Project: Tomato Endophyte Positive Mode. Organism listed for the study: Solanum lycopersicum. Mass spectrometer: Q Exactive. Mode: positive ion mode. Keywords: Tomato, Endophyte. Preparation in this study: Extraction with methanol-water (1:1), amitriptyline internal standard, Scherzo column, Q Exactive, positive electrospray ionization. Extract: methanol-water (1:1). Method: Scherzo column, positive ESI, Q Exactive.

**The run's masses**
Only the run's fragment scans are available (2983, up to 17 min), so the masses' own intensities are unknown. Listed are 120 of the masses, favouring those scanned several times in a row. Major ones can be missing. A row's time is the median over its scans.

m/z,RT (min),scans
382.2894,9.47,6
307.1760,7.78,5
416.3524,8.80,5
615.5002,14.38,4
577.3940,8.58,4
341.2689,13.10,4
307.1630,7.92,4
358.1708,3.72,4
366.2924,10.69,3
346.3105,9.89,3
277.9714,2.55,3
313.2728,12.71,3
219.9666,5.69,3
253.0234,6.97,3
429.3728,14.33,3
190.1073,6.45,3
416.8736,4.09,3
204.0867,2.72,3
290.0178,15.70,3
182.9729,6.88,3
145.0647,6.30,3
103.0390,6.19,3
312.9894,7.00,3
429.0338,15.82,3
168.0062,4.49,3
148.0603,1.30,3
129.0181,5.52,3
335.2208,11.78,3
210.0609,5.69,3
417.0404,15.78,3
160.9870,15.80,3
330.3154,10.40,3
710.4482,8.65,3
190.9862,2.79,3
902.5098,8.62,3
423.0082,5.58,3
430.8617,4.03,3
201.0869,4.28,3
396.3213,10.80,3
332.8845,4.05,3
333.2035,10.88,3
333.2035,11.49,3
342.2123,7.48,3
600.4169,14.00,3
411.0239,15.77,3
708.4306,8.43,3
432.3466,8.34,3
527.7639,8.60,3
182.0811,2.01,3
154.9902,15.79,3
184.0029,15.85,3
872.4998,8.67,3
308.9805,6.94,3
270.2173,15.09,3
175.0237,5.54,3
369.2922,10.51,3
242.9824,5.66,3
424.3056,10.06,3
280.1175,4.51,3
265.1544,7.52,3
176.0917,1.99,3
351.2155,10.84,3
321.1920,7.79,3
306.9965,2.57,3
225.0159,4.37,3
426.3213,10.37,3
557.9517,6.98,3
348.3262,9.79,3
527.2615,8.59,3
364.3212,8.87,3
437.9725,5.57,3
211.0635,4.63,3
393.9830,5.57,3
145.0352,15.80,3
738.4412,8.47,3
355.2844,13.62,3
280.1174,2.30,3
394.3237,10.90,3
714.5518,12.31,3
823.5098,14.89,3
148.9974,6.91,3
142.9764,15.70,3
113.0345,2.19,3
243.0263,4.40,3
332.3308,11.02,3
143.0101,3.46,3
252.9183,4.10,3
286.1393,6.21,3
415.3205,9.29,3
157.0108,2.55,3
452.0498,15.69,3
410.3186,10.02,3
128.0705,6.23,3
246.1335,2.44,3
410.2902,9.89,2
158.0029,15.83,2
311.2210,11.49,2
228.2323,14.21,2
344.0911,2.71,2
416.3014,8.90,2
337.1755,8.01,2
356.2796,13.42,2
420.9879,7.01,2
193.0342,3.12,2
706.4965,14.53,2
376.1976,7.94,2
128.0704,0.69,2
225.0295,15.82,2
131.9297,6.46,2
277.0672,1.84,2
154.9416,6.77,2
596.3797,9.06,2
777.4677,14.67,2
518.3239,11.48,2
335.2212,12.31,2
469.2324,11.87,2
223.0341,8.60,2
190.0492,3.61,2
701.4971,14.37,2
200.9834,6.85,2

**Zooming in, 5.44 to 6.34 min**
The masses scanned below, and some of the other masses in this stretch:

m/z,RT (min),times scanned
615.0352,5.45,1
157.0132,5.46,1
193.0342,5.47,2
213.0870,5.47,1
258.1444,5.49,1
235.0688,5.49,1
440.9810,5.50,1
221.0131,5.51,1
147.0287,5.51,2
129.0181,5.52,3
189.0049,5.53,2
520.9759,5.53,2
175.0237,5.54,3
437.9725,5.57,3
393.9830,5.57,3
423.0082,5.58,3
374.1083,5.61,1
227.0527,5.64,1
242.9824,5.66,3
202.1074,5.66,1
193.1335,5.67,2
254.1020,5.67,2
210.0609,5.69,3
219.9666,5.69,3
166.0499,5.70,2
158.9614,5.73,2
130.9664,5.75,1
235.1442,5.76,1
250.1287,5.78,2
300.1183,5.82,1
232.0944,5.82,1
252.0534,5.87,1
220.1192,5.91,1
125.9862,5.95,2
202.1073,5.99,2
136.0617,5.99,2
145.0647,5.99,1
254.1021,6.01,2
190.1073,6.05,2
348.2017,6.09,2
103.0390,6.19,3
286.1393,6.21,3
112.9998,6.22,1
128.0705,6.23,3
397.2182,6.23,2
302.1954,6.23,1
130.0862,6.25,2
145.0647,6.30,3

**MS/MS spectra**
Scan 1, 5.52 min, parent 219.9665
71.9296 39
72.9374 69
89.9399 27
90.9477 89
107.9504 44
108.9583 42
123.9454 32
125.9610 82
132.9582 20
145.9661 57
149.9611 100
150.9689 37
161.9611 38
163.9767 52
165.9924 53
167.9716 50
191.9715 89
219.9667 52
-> Reads as inorganic or metal-containing ion. Confidence 0.80.

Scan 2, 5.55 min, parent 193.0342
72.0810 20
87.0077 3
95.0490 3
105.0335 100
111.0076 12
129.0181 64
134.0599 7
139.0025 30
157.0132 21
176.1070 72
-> Composition C6H9O7+; not identified further. Much of the strong signal is not assigned to this ion.

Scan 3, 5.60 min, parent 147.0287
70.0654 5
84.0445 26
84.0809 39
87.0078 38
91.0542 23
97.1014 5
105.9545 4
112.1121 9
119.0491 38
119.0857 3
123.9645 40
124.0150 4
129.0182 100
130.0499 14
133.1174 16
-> Losses from the precursor: H2O to 129.0182, C2H4O2 to 87.0078. Low-mass fragments fit 129.0182 C5H5O4+, 87.0078 C3H3O3+, 84.0445 C4H6NO+.

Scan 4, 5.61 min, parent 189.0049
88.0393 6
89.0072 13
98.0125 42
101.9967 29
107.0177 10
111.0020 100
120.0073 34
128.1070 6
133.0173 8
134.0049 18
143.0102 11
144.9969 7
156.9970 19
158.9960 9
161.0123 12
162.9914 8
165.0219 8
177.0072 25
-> Low-mass fragments fit 88.0393 C3H6NO2+.

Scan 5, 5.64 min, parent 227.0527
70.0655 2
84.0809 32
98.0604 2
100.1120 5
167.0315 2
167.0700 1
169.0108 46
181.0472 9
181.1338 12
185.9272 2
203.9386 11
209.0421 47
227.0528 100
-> Losses from the precursor: H2O to 209.0421, CH2O2 to 181.0472.

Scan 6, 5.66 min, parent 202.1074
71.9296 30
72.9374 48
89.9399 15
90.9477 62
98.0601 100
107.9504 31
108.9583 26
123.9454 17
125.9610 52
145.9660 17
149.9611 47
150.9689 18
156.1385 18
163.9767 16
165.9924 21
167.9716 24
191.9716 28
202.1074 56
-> Composition C9H16NO4+; not identified further. Much of the strong signal is not assigned to this ion.

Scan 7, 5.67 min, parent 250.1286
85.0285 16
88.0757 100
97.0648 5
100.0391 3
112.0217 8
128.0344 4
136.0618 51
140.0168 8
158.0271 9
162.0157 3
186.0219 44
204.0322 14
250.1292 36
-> C11H16N5O2+; most likely C11H15N5O2 as [M+H]+. No structure assigned. This scan alone may not settle the call. Confidence 0.76.
Peaks:
- 85.0285 C4H5O2+
- 88.0757 C4H10NO+
- 97.0648 C6H9O+
- 136.0618 C5H6N5+
- 250.1292 C11H16N5O2+ precursor

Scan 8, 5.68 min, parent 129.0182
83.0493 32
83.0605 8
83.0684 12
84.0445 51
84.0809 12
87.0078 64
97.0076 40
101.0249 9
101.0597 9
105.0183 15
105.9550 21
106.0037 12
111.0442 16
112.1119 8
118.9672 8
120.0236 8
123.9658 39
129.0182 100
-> Losses from the precursor: C2H2O to 87.0078. Low-mass fragments fit 87.0078 C3H3O3+.

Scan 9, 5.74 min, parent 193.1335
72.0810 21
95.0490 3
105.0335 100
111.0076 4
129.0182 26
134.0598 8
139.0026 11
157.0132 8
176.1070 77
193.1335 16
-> [M+H]+ of C11H16N2O, probably Aminobutyl benzamide, NCCCCNC(=O)c1ccccc1. Confidence 0.75.
Ranked candidates for C11H16N2O [M+H]+:
- Aminobutyl benzamide, NCCCCNC(=O)c1ccccc1, p=0.75
- other, p=0.25
Peaks:
- 72.0810 C4H10N+
- 105.0335 C7H5O+ benzoyl
- 134.0598 C8H8NO+ (loss of C3H9N)
- 176.1070 C11H14NO+ (loss of NH3)
- 193.1335 C11H17N2O+ precursor

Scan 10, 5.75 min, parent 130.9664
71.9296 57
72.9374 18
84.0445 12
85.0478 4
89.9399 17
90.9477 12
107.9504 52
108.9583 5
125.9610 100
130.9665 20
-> Reads as inorganic or metal-containing ion. Confidence 0.80.

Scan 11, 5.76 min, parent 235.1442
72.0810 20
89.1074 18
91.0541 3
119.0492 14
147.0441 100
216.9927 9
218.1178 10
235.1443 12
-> Likely Coumaroyl putrescin, NCCCCNC(=O)C=Cc1ccc(O)cc1 or a close isomer (C13H18N2O2, [M+H]+). Confidence 0.83. Class: Cinnamic acids and derivatives.
Ranked candidates for C13H18N2O2 [M+H]+:
- Coumaroyl putrescin, NCCCCNC(=O)C=Cc1ccc(O)cc1, p=0.45
- other, p=0.55
Peaks:
- 72.0810 C4H10N+
- 89.1074 C4H13N2+
- 119.0492 C8H7O+
- 147.0441 C9H7O2+ (loss of C4H12N2)
- 218.1178 C13H16NO2+ (loss of NH3)
- 235.1443 C13H19N2O2+ precursor

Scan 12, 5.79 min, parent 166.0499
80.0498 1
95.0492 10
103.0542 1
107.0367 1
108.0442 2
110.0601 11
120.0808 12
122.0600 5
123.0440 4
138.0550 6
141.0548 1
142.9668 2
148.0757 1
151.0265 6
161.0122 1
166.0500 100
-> C8H8NO3+; most likely C8H7NO3 as [M+H]+. No structure assigned. Confidence 0.88.
Ranked candidates for C8H7NO3 [M+H]+:
- Coixol, COc1ccc2nc(O)oc2c1, p=0.46
- 5-methoxy-3H-1,3-benzoxazol-2-one, COc1ccc2oc(=O)[nH]c2c1, p=0.11
- other, p=0.43
Peaks:
- 80.0498 C5H6N+ (loss of C3H2O3)
- 95.0492 C6H7O+ (loss of C2HNO2)
- 108.0442 C6H6NO+ (loss of C2H2O2)
- 110.0601 C6H8NO+ (loss of C2O2)
- 122.0600 C7H8NO+ (loss of CO2)
- 123.0440 C7H7O2+ (loss of HNCO)
- 138.0550 C7H8NO2+ (loss of CO)
- 151.0265 C7H5NO3+•
- 166.0500 C8H8NO3+ precursor

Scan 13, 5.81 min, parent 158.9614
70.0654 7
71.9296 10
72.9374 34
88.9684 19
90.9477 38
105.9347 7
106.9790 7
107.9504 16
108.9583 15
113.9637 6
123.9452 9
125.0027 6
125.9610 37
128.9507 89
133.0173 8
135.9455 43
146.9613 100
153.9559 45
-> Reads as salt cluster ion. Confidence 0.80.

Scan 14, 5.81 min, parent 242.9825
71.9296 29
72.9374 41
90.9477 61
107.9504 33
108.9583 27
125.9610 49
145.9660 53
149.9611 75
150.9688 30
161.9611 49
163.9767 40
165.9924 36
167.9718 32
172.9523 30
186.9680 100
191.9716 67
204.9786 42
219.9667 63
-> Reads as inorganic or metal-containing ion. Confidence 0.80.

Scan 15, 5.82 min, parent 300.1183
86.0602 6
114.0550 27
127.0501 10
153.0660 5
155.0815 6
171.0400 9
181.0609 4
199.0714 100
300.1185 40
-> C12H18N3O6+; most likely C12H17N3O6 as [M+H]+. No structure assigned. Confidence 0.89. Class: Carboxylic acids and derivatives.
Peaks:
- 86.0602 C4H8NO+
- 114.0550 C5H8NO2+
- 127.0501 C5H7N2O2+
- 153.0660 C7H9N2O2+
- 155.0815 C7H11N2O2+
- 171.0400 C6H7N2O4+
- 199.0714 C8H11N2O4+
- 300.1185 C12H18N3O6+ precursor

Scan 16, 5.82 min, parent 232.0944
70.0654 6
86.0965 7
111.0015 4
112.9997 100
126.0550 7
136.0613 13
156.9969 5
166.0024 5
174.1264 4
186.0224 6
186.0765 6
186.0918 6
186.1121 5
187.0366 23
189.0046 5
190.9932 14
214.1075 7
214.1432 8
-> Composition C11H15NNaO3+; not identified further. This ion alone may not settle the call. Confidence 0.92.
Peaks:
- 70.0654 C4H8N+
- 86.0965 C5H12N+
- 126.0550 C6H8NO2+
- 187.0366 C9H8NaO3+ (loss of C2H7N)

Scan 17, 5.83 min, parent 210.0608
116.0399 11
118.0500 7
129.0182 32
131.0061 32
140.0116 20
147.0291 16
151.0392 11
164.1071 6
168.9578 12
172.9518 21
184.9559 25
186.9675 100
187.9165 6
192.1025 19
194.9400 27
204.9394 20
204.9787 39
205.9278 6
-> Composition C6H12NO7+; not identified further. This scan alone may not settle the call.

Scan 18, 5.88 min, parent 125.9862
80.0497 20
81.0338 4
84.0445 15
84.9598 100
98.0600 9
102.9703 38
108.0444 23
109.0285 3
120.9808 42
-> Likely calcium adduct ion: CaC3H4NO2+. Confidence 0.65.

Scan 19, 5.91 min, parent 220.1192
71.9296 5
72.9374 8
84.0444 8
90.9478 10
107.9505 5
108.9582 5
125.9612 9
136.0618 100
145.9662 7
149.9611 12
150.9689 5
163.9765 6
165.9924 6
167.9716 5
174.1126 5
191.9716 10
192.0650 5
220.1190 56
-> Likely Zeatin, CC(=CCNc1nc[nH]c2ncnc1-2)CO or a close isomer (C10H13N5O, [M+H]+). Confidence 0.82.
Ranked candidates for C10H13N5O [M+H]+:
- Zeatin, CC(=CCNc1nc[nH]c2ncnc1-2)CO, p=0.36
- CC(C)CC(=O)Nc1ncnc2[nH]cnc12 (in silico), p=0.05
- CC(=O)CC(C)n1cnc2c(N)ncnc21 (in silico), p=0.04
- other, p=0.55
Peaks:
- 84.0444 C4H6NO+
- 136.0618 C5H6N5+ (loss of C5H8O)
- 220.1190 C10H14N5O+ precursor

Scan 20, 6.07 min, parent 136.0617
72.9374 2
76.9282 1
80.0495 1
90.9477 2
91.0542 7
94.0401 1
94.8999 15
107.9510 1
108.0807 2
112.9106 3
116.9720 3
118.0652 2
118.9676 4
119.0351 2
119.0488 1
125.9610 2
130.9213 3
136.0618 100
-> Composition C5H6N5+; not identified further.

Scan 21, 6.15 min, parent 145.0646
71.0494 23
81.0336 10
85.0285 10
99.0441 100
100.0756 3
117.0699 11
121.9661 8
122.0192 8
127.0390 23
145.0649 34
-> Composition C10H9O+; not identified further. This scan alone may not settle the call. Much of the strong signal is not assigned to this ion.

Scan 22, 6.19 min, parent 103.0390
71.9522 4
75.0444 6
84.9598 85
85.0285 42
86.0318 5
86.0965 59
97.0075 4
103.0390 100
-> Losses from the precursor: H2O to 85.0285. Low-mass fragments fit 85.0285 C4H5O2+, 75.0444 C3H7O2+.

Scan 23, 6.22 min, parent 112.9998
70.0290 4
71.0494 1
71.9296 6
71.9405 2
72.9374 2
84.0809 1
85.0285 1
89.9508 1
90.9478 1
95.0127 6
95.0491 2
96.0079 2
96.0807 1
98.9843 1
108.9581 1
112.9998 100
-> Unassigned.

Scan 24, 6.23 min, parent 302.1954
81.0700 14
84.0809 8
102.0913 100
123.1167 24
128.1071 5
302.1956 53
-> [M+H]+ of C15H27NO5; best candidate, uncertain: CC1(C)CC(OC(=O)CCC(=O)O)CC(C)(C)N1CCO. Confidence 0.66.
Ranked candidates for C15H27NO5 [M+H]+:
- CC1(C)CC(OC(=O)CCC(=O)O)CC(C)(C)N1CCO, p=0.66
- CC1(C)CC(O)CC(C)(C)N1CCOC(=O)CCC(=O)O, p=0.05
- CCON1C(C)(C)CC(OC(=O)CCC(=O)O)CC1(C)C, p=0.04
- CC(O)N1C(C)(C)CC(OC(=O)CCC(=O)O)CC1(C)C, p=0.03
- other, p=0.22
Peaks:
- 81.0700 C6H9+
- 84.0809 C5H10N+
- 102.0913 C5H12NO+
- 123.1167 C9H15+
- 128.1071 C7H14NO+
- 302.1956 C15H28NO5+ precursor

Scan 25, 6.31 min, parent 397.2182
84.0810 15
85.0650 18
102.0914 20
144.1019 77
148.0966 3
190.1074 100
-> Tentative formulas, best first: C16H33N2O9+, score 0.45. Low-mass fragments fit 144.1019 C7H14NO2+, 102.0914 C5H12NO+, 85.0650 C5H9O+, 84.0810 C5H10N+.

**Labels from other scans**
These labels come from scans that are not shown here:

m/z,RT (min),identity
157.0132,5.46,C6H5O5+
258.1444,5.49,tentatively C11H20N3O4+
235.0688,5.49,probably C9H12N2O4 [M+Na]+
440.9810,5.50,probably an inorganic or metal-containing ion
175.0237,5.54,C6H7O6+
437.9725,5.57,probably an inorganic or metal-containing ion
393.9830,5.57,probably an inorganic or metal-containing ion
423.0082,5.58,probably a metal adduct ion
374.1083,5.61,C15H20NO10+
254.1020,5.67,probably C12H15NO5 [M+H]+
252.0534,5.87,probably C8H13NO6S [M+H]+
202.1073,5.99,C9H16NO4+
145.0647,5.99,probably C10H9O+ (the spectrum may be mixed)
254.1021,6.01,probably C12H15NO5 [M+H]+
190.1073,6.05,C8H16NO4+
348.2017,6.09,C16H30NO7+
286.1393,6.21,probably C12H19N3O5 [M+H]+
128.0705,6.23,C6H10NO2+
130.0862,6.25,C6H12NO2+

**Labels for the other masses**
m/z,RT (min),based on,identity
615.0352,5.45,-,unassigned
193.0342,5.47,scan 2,probably C6H9O7+ (the spectrum may be mixed)
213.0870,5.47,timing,probably [M+H]+ of the molecule that gives 235.0688 (C9H12N2O4)
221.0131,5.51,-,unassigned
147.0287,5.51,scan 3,unassigned
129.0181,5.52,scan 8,unassigned
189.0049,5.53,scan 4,unassigned
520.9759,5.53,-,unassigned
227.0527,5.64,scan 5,unassigned
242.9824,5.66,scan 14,probably an inorganic or metal-containing ion
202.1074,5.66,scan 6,probably C9H16NO4+ (the spectrum may be mixed)
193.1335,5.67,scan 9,"likely Aminobutyl benzamide, C11H16N2O [M+H]+"
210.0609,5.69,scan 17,probably C6H12NO7+
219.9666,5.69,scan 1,probably an inorganic or metal-containing ion
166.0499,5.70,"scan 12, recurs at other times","probably C8H7NO3 [M+H]+ (perhaps background, or a peak's tail)"
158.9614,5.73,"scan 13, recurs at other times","probably a salt cluster ion (perhaps background, or a peak's tail)"
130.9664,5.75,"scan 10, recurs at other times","probably an inorganic or metal-containing ion (perhaps background, or a peak's tail)"
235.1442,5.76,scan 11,"likely Coumaroyl putrescin or an isomer, C13H18N2O2 [M+H]+"
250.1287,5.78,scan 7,probably C11H15N5O2 [M+H]+
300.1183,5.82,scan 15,probably C12H17N3O6 [M+H]+
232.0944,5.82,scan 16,probably C11H15NNaO3+
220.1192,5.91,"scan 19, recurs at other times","likely Zeatin or an isomer, C10H13N5O [M+H]+ (perhaps background, or a peak's tail)"
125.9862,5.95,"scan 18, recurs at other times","probably a calcium adduct ion (perhaps background, or a peak's tail)"
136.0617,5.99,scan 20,probably C5H6N5+
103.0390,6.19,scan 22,unassigned
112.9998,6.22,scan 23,unassigned
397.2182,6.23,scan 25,unassigned
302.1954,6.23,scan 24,"tentatively CC1(C)CC(OC(=O)CCC(=O)O)CC(C)(C)N1CCO, C15H27NO5 [M+H]+, usually a lab contaminant"
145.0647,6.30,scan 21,probably C10H9O+ (the spectrum may be mixed)

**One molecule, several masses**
- At 5.49 min, 2 masses probably come from one molecule, C9H12N2O4: 235.0688 [M+Na]+ and 213.0870 [M+H]+.